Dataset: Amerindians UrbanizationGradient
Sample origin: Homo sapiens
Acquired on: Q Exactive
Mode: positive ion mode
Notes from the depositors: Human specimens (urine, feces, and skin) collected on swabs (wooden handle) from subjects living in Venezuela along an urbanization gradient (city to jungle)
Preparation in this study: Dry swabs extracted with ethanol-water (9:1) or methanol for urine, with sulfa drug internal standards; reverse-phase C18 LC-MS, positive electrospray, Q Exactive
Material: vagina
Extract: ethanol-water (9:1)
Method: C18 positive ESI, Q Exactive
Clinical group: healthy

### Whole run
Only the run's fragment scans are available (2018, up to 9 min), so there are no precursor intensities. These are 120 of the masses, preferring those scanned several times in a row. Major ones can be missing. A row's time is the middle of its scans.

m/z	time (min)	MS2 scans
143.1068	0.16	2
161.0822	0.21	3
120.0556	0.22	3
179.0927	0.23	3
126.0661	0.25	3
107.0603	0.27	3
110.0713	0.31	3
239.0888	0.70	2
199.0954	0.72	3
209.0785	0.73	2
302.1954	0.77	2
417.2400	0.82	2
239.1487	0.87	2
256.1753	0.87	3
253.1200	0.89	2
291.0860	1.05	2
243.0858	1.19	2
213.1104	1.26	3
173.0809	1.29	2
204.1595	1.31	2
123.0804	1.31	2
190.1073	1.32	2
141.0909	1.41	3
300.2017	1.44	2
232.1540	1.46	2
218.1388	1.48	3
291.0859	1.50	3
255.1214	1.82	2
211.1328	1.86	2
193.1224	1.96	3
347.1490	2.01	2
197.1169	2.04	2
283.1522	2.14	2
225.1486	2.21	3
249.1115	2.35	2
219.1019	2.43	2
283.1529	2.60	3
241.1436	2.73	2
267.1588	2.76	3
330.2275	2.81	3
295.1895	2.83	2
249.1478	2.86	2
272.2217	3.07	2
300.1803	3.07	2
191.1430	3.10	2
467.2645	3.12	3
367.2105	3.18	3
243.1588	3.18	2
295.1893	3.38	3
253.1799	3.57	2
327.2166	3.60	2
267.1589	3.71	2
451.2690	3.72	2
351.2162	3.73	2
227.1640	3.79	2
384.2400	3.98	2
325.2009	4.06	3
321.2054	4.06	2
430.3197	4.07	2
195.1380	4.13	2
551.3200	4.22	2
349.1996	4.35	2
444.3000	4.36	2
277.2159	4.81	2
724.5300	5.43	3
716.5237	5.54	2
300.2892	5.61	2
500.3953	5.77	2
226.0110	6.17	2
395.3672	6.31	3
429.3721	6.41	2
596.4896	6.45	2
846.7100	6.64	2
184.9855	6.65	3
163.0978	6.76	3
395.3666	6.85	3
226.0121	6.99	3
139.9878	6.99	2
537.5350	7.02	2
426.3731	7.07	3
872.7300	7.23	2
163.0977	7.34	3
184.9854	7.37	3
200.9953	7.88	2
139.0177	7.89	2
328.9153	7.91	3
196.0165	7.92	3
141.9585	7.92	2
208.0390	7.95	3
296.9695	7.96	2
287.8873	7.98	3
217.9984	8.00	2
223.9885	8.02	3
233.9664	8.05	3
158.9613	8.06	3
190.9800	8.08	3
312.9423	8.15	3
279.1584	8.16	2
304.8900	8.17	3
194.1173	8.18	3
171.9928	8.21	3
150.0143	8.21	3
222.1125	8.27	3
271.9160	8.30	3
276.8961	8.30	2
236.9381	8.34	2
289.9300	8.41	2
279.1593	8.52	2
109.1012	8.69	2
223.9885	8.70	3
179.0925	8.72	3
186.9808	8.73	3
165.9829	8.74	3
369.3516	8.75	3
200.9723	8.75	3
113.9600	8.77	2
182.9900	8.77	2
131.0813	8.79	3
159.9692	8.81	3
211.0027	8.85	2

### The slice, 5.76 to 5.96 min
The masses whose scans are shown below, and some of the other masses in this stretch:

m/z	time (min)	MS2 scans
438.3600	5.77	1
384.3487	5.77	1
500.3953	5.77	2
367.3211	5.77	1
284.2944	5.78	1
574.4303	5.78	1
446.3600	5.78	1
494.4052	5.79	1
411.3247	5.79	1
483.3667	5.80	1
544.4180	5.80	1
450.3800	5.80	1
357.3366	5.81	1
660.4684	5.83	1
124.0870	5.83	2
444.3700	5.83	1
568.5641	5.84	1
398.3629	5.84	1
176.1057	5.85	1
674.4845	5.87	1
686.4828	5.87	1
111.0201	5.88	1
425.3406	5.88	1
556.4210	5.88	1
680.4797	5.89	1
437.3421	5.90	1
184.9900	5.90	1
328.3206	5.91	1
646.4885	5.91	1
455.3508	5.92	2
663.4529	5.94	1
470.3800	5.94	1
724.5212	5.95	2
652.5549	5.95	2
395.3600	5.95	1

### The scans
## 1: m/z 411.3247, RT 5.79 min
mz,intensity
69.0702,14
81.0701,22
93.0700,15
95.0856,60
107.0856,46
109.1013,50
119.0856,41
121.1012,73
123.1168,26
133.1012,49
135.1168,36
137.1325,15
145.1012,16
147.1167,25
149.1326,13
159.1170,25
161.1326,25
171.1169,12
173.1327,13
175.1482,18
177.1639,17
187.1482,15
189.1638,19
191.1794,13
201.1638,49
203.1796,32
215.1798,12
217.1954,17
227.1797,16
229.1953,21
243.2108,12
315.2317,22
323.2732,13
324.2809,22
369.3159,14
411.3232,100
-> Composition C28H43O2+; not identified further.
Fragment ions: 411.3232 C28H43O2+ (precursor); 369.3159 C26H41O+ (loss of C2H2O); 324.2809 C24H36+•; 323.2732 C24H35+ (loss of C4H8O2); 315.2317 C21H31O2+ (loss of C7H12); 243.2108 C18H27+ (loss of C10H16O2); 229.1953 C17H25+ (loss of C11H18O2); 227.1797 C17H23+ (loss of C11H20O2); 217.1954 C16H25+ (loss of C12H18O2); 215.1798 C16H23+ (loss of C12H20O2); 203.1796 C15H23+; 201.1638 C15H21+; 191.1794 C14H23+; 189.1638 C14H21+; 187.1482 C14H19+; 177.1639 C13H21+; 175.1482 C13H19+; 173.1327 C13H17+; 171.1169 C13H15+; 161.1326 C12H17+; 159.1170 C12H15+; 149.1326 C11H17+; 147.1167 C11H15+; 145.1012 C11H13+; 137.1325 C10H17+; 135.1168 C10H15+; 123.1168 C9H15+; 119.0856 C9H11+; 109.1013 C8H13+; 107.0856 C8H11+; 95.0856 C7H11+; 93.0700 C7H9+; 81.0701 C6H9+; 69.0702 C5H9+

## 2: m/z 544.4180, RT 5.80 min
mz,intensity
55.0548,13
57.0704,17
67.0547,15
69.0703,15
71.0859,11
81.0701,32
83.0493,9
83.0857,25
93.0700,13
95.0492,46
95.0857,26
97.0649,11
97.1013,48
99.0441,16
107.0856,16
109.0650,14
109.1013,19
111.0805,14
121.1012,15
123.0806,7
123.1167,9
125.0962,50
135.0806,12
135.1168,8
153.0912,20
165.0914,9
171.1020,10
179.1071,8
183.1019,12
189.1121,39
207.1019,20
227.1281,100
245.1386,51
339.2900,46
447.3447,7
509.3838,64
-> Tentative composition C30H58NO7+.
Fragment ions: 509.3838 C30H53O6+ (loss of H2O + NH3); 447.3447 C28H47O4+; 339.2900 C21H39O3+; 245.1386 C12H21O5+; 227.1281 C12H19O4+; 207.1019 C12H15O3+; 189.1121 C9H17O4+; 183.1019 C10H15O3+; 179.1071 C11H15O2+; 171.1020 C9H15O3+; 165.0914 C10H13O2+; 153.0912 C9H13O2+; 135.1168 C10H15+; 135.0806 C9H11O+; 123.1167 C9H15+; 111.0805 C7H11O+; 109.1013 C8H13+; 109.0650 C7H9O+; 107.0856 C8H11+; 99.0441 C5H7O2+; 97.1013 C7H13+; 97.0649 C6H9O+; 95.0857 C7H11+; 95.0492 C6H7O+; 93.0700 C7H9+; 83.0857 C6H11+; 83.0493 C5H7O+; 81.0701 C6H9+; 71.0859 C5H11+; 69.0703 C5H9+; 67.0547 C5H7+; 57.0704 C4H9+; 55.0548 C4H7+

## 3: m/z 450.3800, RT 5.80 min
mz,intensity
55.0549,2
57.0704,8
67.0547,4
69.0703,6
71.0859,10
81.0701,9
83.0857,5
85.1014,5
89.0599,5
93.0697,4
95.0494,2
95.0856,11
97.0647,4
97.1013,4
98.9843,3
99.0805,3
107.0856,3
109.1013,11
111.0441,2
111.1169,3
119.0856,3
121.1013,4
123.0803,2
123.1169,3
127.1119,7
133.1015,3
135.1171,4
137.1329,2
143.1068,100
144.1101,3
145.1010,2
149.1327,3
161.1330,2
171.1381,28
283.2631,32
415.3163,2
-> Tentative composition C24H52NO6+.
Structure candidates for C24H48O6 [M+NH4]+, most likely first: 0.38 2-[2-[2-(2-decoxyethoxy)ethoxy]ethoxy]ethyl hexanoate, CCCCCCCCCCOCCOCCOCCOCCOC(=O)CCCCC; 0.62 something else
Fragment ions: 171.1381 C10H19O2+; 143.1068 C8H15O2+; 127.1119 C8H15O+; 109.1013 C8H13+; 97.1013 C7H13+; 95.0856 C7H11+; 85.1014 C6H13+; 83.0857 C6H11+; 81.0701 C6H9+; 71.0859 C5H11+; 69.0703 C5H9+; 67.0547 C5H7+; 57.0704 C4H9+

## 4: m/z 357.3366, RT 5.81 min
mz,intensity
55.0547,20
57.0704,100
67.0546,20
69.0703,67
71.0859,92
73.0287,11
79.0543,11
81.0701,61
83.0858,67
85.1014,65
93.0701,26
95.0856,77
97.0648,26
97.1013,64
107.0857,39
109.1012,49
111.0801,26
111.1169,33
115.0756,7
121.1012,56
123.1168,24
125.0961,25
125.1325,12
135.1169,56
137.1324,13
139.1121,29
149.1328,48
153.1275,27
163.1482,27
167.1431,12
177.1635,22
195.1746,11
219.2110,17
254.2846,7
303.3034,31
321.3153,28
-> Level 3: related to the [M+H]+ ion of 16-hydroxypalmitic acid, O=C(O)CCCCCCCCCCCCCCCO, with +C6H12 (+84.0939 Da). That gives C22H44O3 ([M+H]+). Most simply C6H12 more (longer chain), position undetermined. Treat the relationship as a lead only.
Fragment ions: 321.3153 C22H41O+ (loss of 2 H2O); 303.3034 C22H39+ (loss of 3 H2O); 195.1746 C13H23O+; 177.1635 C13H21+; 167.1431 C11H19O+; 163.1482 C12H19+; 153.1275 C10H17O+; 149.1328 C11H17+; 139.1121 C9H15O+; 137.1324 C10H17+; 135.1169 C10H15+; 125.1325 C9H17+; 123.1168 C9H15+; 115.0756 C6H11O2+; 111.1169 C8H15+; 111.0801 C7H11O+; 109.1012 C8H13+; 107.0857 C8H11+; 97.1013 C7H13+; 97.0648 C6H9O+; 95.0856 C7H11+; 93.0701 C7H9+; 85.1014 C6H13+; 83.0858 C6H11+; 81.0701 C6H9+; 79.0543 C6H7+; 71.0859 C5H11+; 69.0703 C5H9+; 67.0546 C5H7+; 57.0704 C4H9+; 55.0547 C4H7+

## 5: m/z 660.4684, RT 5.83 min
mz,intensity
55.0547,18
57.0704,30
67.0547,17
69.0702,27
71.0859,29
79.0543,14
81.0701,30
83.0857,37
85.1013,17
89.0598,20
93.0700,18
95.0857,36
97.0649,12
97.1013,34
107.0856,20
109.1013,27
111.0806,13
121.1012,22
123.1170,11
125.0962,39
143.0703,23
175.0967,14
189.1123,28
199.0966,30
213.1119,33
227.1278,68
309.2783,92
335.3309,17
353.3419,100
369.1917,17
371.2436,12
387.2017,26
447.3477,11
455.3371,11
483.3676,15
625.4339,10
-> Tentative composition C35H66NO10+.
Fragment ions: 625.4339 C35H61O9+ (loss of H2O + NH3); 483.3676 C28H51O6+ (loss of C7H15NO4); 455.3371 C26H47O6+; 387.2017 C19H31O8+; 371.2436 C20H35O6+; 353.3419 C23H45O2+; 335.3309 C23H43O+; 309.2783 C20H37O2+; 227.1278 C12H19O4+; 213.1119 C11H17O4+; 199.0966 C10H15O4+; 189.1123 C9H17O4+; 175.0967 C8H15O4+; 143.0703 C7H11O3+; 123.1170 C9H15+; 111.0806 C7H11O+; 109.1013 C8H13+; 107.0856 C8H11+; 97.1013 C7H13+; 97.0649 C6H9O+; 95.0857 C7H11+; 93.0700 C7H9+; 85.1013 C6H13+; 83.0857 C6H11+; 81.0701 C6H9+; 79.0543 C6H7+; 71.0859 C5H11+; 69.0702 C5H9+; 67.0547 C5H7+; 57.0704 C4H9+; 55.0547 C4H7+

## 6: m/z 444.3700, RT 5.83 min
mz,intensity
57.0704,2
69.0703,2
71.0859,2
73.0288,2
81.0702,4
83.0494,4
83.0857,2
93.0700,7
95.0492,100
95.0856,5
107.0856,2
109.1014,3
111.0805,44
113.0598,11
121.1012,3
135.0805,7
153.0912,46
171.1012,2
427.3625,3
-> Tentative composition C25H50NO5+.
Fragment ions: 153.0912 C9H13O2+; 135.0805 C9H11O+; 113.0598 C6H9O2+; 111.0805 C7H11O+; 95.0856 C7H11+; 95.0492 C6H7O+; 93.0700 C7H9+

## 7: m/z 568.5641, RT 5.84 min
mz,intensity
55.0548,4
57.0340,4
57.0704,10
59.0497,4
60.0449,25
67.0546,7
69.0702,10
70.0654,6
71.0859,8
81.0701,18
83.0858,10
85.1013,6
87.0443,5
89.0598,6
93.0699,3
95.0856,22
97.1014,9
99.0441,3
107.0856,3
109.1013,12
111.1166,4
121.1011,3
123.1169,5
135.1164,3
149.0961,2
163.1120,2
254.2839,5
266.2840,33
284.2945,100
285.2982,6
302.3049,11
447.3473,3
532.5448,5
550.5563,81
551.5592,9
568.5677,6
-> C36H73NO3, [M+H]+: Cer 36:0;O2 or an isomer (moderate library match). Class: ceramide.
Fragment ions: 568.5677 C36H74NO3+ (precursor); 550.5563 C36H72NO2+ (loss of H2O); 532.5448 C36H70NO+ (loss of 2 H2O); 302.3049 C18H40NO2+; 284.2945 C18H38NO+; 266.2840 C18H36N+; 254.2839 C17H36N+; 123.1169 C9H15+; 111.1166 C8H15+; 109.1013 C8H13+; 97.1014 C7H13+; 95.0856 C7H11+

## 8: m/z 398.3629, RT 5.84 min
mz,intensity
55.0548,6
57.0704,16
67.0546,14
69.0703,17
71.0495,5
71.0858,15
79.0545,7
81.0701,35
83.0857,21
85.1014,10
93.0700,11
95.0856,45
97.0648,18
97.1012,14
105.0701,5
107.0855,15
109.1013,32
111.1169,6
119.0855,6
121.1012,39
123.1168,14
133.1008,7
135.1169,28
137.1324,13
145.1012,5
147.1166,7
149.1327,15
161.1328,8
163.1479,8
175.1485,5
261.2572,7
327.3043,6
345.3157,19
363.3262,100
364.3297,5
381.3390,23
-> Tentative composition C24H48NO3+.
Fragment ions: 363.3262 C24H43O2+ (loss of H2O + NH3); 345.3157 C24H41O+ (loss of 2 H2O + NH3); 327.3043 C24H39+; 175.1485 C13H19+; 163.1479 C12H19+; 161.1328 C12H17+; 149.1327 C11H17+; 147.1166 C11H15+; 145.1012 C11H13+; 137.1324 C10H17+; 135.1169 C10H15+; 123.1168 C9H15+; 119.0855 C9H11+; 111.1169 C8H15+; 109.1013 C8H13+; 107.0855 C8H11+; 105.0701 C8H9+; 97.1012 C7H13+; 97.0648 C6H9O+; 95.0856 C7H11+; 93.0700 C7H9+; 85.1014 C6H13+; 83.0857 C6H11+; 81.0701 C6H9+; 79.0545 C6H7+; 71.0858 C5H11+; 71.0495 C4H7O+; 69.0703 C5H9+; 67.0546 C5H7+; 57.0704 C4H9+; 55.0548 C4H7+

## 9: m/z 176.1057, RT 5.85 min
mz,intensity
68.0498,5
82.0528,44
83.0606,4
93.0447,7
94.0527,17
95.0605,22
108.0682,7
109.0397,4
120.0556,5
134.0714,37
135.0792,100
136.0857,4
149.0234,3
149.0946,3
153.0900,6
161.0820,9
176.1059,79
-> Tentative composition C11H14NO+. Possibly formed in the source.

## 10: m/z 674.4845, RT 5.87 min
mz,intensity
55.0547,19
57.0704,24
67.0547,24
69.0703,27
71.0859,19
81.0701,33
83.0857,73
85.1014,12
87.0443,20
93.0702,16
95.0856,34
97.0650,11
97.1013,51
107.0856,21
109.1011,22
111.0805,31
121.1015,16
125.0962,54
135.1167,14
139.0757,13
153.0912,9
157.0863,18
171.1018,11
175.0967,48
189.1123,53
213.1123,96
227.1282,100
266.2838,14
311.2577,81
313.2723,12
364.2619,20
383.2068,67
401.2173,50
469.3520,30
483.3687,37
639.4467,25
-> Composition C36H68NO10+; not identified further. Likely class: Glycerolipids.
Fragment ions: 639.4467 C36H63O9+ (loss of H2O + NH3); 483.3687 C28H51O6+ (loss of C8H17NO4); 469.3520 C27H49O6+; 401.2173 C20H33O8+; 364.2619 C25H34NO+; 313.2723 C19H37O3+; 311.2577 C19H35O3+; 266.2838 C18H36N+; 227.1282 C12H19O4+; 213.1123 C11H17O4+; 189.1123 C9H17O4+; 175.0967 C8H15O4+; 171.1018 C9H15O3+; 157.0863 C8H13O3+; 153.0912 C9H13O2+; 139.0757 C8H11O2+; 135.1167 C10H15+; 111.0805 C7H11O+; 109.1011 C8H13+; 107.0856 C8H11+; 97.1013 C7H13+; 97.0650 C6H9O+; 95.0856 C7H11+; 93.0702 C7H9+; 87.0443 C4H7O2+; 85.1014 C6H13+; 83.0857 C6H11+; 81.0701 C6H9+; 71.0859 C5H11+; 69.0703 C5H9+; 67.0547 C5H7+; 57.0704 C4H9+; 55.0547 C4H7+

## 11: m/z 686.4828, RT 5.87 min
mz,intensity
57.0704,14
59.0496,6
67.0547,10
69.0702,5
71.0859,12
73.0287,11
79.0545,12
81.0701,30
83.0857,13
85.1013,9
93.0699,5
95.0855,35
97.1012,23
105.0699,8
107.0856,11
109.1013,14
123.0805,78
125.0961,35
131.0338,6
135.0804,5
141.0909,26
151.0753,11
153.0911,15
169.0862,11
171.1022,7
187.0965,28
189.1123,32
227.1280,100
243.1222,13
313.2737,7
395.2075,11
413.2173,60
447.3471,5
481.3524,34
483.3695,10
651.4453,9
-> Tentative composition C37H68NO10+.
Fragment ions: 651.4453 C37H63O9+ (loss of H2O + NH3); 483.3695 C28H51O6+; 481.3524 C28H49O6+; 447.3471 C28H47O4+; 413.2173 C21H33O8+; 313.2737 C19H37O3+; 243.1222 C12H19O5+; 227.1280 C12H19O4+; 189.1123 C9H17O4+; 187.0965 C9H15O4+; 171.1022 C9H15O3+; 169.0862 C9H13O3+; 153.0911 C9H13O2+; 151.0753 C9H11O2+; 141.0909 C8H13O2+; 135.0804 C9H11O+; 131.0338 C5H7O4+; 109.1013 C8H13+; 107.0856 C8H11+; 105.0699 C8H9+; 97.1012 C7H13+; 95.0855 C7H11+; 93.0699 C7H9+; 85.1013 C6H13+; 83.0857 C6H11+; 81.0701 C6H9+; 79.0545 C6H7+; 73.0287 C3H5O2+; 71.0859 C5H11+; 69.0702 C5H9+; 67.0547 C5H7+; 59.0496 C3H7O+; 57.0704 C4H9+

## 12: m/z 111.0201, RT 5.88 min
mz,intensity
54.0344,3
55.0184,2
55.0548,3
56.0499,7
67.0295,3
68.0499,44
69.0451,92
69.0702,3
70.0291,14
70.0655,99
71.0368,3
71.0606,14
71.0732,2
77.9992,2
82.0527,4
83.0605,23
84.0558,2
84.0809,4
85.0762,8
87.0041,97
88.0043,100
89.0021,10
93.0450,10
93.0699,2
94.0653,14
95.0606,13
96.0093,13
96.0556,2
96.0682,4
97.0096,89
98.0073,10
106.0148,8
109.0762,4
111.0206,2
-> No confident formula. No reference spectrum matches.

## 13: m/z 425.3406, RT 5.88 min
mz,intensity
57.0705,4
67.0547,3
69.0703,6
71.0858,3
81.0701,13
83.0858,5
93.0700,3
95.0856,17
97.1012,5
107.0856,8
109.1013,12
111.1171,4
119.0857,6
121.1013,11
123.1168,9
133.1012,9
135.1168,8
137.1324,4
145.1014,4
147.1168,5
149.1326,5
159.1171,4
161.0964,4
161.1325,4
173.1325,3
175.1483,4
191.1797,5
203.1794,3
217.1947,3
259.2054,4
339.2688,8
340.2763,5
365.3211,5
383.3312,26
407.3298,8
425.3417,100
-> Composition C29H45O2+; not identified further. Likely class: Steroids and steroid derivatives. A better scan would help confirm this.
Fragment ions: 425.3417 C29H45O2+ (precursor); 407.3298 C29H43O+ (loss of H2O); 383.3312 C27H43O+ (loss of C2H2O); 365.3211 C27H41+ (loss of C2H4O2); 340.2763 C24H36O+•; 339.2688 C24H35O+ (loss of C5H10O); 259.2054 C18H27O+ (loss of C11H18O); 217.1947 C16H25+; 203.1794 C15H23+; 191.1797 C14H23+; 175.1483 C13H19+; 173.1325 C13H17+; 161.1325 C12H17+; 161.0964 C11H13O+; 159.1171 C12H15+; 149.1326 C11H17+; 147.1168 C11H15+; 145.1014 C11H13+; 137.1324 C10H17+; 135.1168 C10H15+; 123.1168 C9H15+; 119.0857 C9H11+; 111.1171 C8H15+; 109.1013 C8H13+; 107.0856 C8H11+; 97.1012 C7H13+; 95.0856 C7H11+; 93.0700 C7H9+; 83.0858 C6H11+; 81.0701 C6H9+; 71.0858 C5H11+; 69.0703 C5H9+; 67.0547 C5H7+; 57.0705 C4H9+

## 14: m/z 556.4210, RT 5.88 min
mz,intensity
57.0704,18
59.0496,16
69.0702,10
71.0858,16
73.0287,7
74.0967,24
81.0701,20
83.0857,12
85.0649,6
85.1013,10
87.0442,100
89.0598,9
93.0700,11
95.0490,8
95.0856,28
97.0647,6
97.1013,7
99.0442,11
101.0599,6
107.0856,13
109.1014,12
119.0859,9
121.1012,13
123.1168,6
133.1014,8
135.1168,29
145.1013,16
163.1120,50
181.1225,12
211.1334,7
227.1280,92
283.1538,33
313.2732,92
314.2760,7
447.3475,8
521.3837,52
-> Composition C31H58NO7+; not identified further. Likely class: Glycerolipids.
Fragment ions: 521.3837 C31H53O6+ (loss of H2O + NH3); 447.3475 C28H47O4+; 313.2732 C19H37O3+; 283.1538 C15H23O5+; 227.1280 C12H19O4+; 211.1334 C12H19O3+; 181.1225 C11H17O2+; 163.1120 C11H15O+; 145.1013 C11H13+; 135.1168 C10H15+; 123.1168 C9H15+; 119.0859 C9H11+; 109.1014 C8H13+; 107.0856 C8H11+; 101.0599 C5H9O2+; 99.0442 C5H7O2+; 97.1013 C7H13+; 97.0647 C6H9O+; 95.0856 C7H11+; 95.0490 C6H7O+; 93.0700 C7H9+; 87.0442 C4H7O2+; 85.1013 C6H13+; 85.0649 C5H9O+; 83.0857 C6H11+; 81.0701 C6H9+; 73.0287 C3H5O2+; 71.0858 C5H11+; 69.0702 C5H9+; 59.0496 C3H7O+; 57.0704 C4H9+

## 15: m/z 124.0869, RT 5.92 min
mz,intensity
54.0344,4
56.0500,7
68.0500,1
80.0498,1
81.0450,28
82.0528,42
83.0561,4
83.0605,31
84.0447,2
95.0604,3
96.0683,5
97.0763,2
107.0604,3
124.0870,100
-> Composition C6H10N3+; not identified further.
Fragment ions: 124.0870 C6H10N3+ (precursor); 107.0604 C6H7N2+ (loss of NH3); 97.0763 C5H9N2+ (loss of HCN); 95.0604 C5H7N2+ (loss of CH3N); 83.0605 C4H7N2+ (loss of C2H3N); 81.0450 C4H5N2+ (loss of C2H5N); 56.0500 C3H6N+ (loss of C3H4N2); 54.0344 C3H4N+ (loss of C3H6N2)

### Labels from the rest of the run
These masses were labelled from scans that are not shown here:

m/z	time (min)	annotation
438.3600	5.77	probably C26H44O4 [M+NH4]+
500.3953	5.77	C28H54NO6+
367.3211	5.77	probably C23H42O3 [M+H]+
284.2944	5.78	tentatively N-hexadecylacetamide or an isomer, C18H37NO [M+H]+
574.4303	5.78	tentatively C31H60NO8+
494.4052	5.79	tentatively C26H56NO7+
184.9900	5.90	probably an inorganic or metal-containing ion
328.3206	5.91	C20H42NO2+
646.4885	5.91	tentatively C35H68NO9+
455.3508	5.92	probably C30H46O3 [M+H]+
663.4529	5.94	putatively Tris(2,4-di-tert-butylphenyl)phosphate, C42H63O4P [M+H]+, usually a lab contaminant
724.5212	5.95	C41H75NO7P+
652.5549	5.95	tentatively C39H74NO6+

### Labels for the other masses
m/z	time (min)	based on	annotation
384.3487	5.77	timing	probably [M+NH4]+ of the molecule that gives 367.3211 (C23H42O3)
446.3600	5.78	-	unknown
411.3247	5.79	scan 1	C28H43O2+
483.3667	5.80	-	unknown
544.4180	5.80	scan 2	tentatively C30H58NO7+
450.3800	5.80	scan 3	tentatively C24H52NO6+
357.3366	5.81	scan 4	probably C22H44O3 [M+H]+
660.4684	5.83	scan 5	tentatively C35H66NO10+
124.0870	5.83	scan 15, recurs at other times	C6H10N3+ (perhaps background, or a peak's tail)
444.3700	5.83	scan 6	tentatively C25H50NO5+
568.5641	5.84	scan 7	tentatively Cer 36:0;O2 or an isomer, C36H73NO3 [M+H]+
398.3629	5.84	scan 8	tentatively C24H48NO3+
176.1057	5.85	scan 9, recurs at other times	tentatively C11H14NO+ (perhaps background, or a peak's tail)
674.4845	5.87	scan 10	C36H68NO10+
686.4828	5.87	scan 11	tentatively C37H68NO10+
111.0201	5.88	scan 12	unknown
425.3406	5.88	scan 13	probably C29H45O2+
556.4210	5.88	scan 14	C31H58NO7+
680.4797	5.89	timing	probably [M+NH4]+ of the molecule that gives 663.4529 (putatively Tris(2,4-di-tert-butylphenyl)phosphate), usually a lab contaminant
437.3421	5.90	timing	probably [M+H-H2O]+ of the molecule that gives 455.3508 (C30H46O3)
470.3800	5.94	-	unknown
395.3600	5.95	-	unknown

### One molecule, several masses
- At 5.77 min, 2 masses probably come from one molecule, C23H42O3: 367.3211 [M+H]+ and 384.3487 [M+NH4]+.
- At 5.92 min, 2 masses probably come from one molecule, C30H46O3: 455.3508 [M+H]+ and 437.3421 [M+H-H2O]+.
- At 5.94 min, 2 masses probably come from one molecule, putatively Tris(2,4-di-tert-butylphenyl)phosphate (C42H63O4P), usually a lab contaminant: 663.4529 [M+H]+ and 680.4797 [M+NH4]+.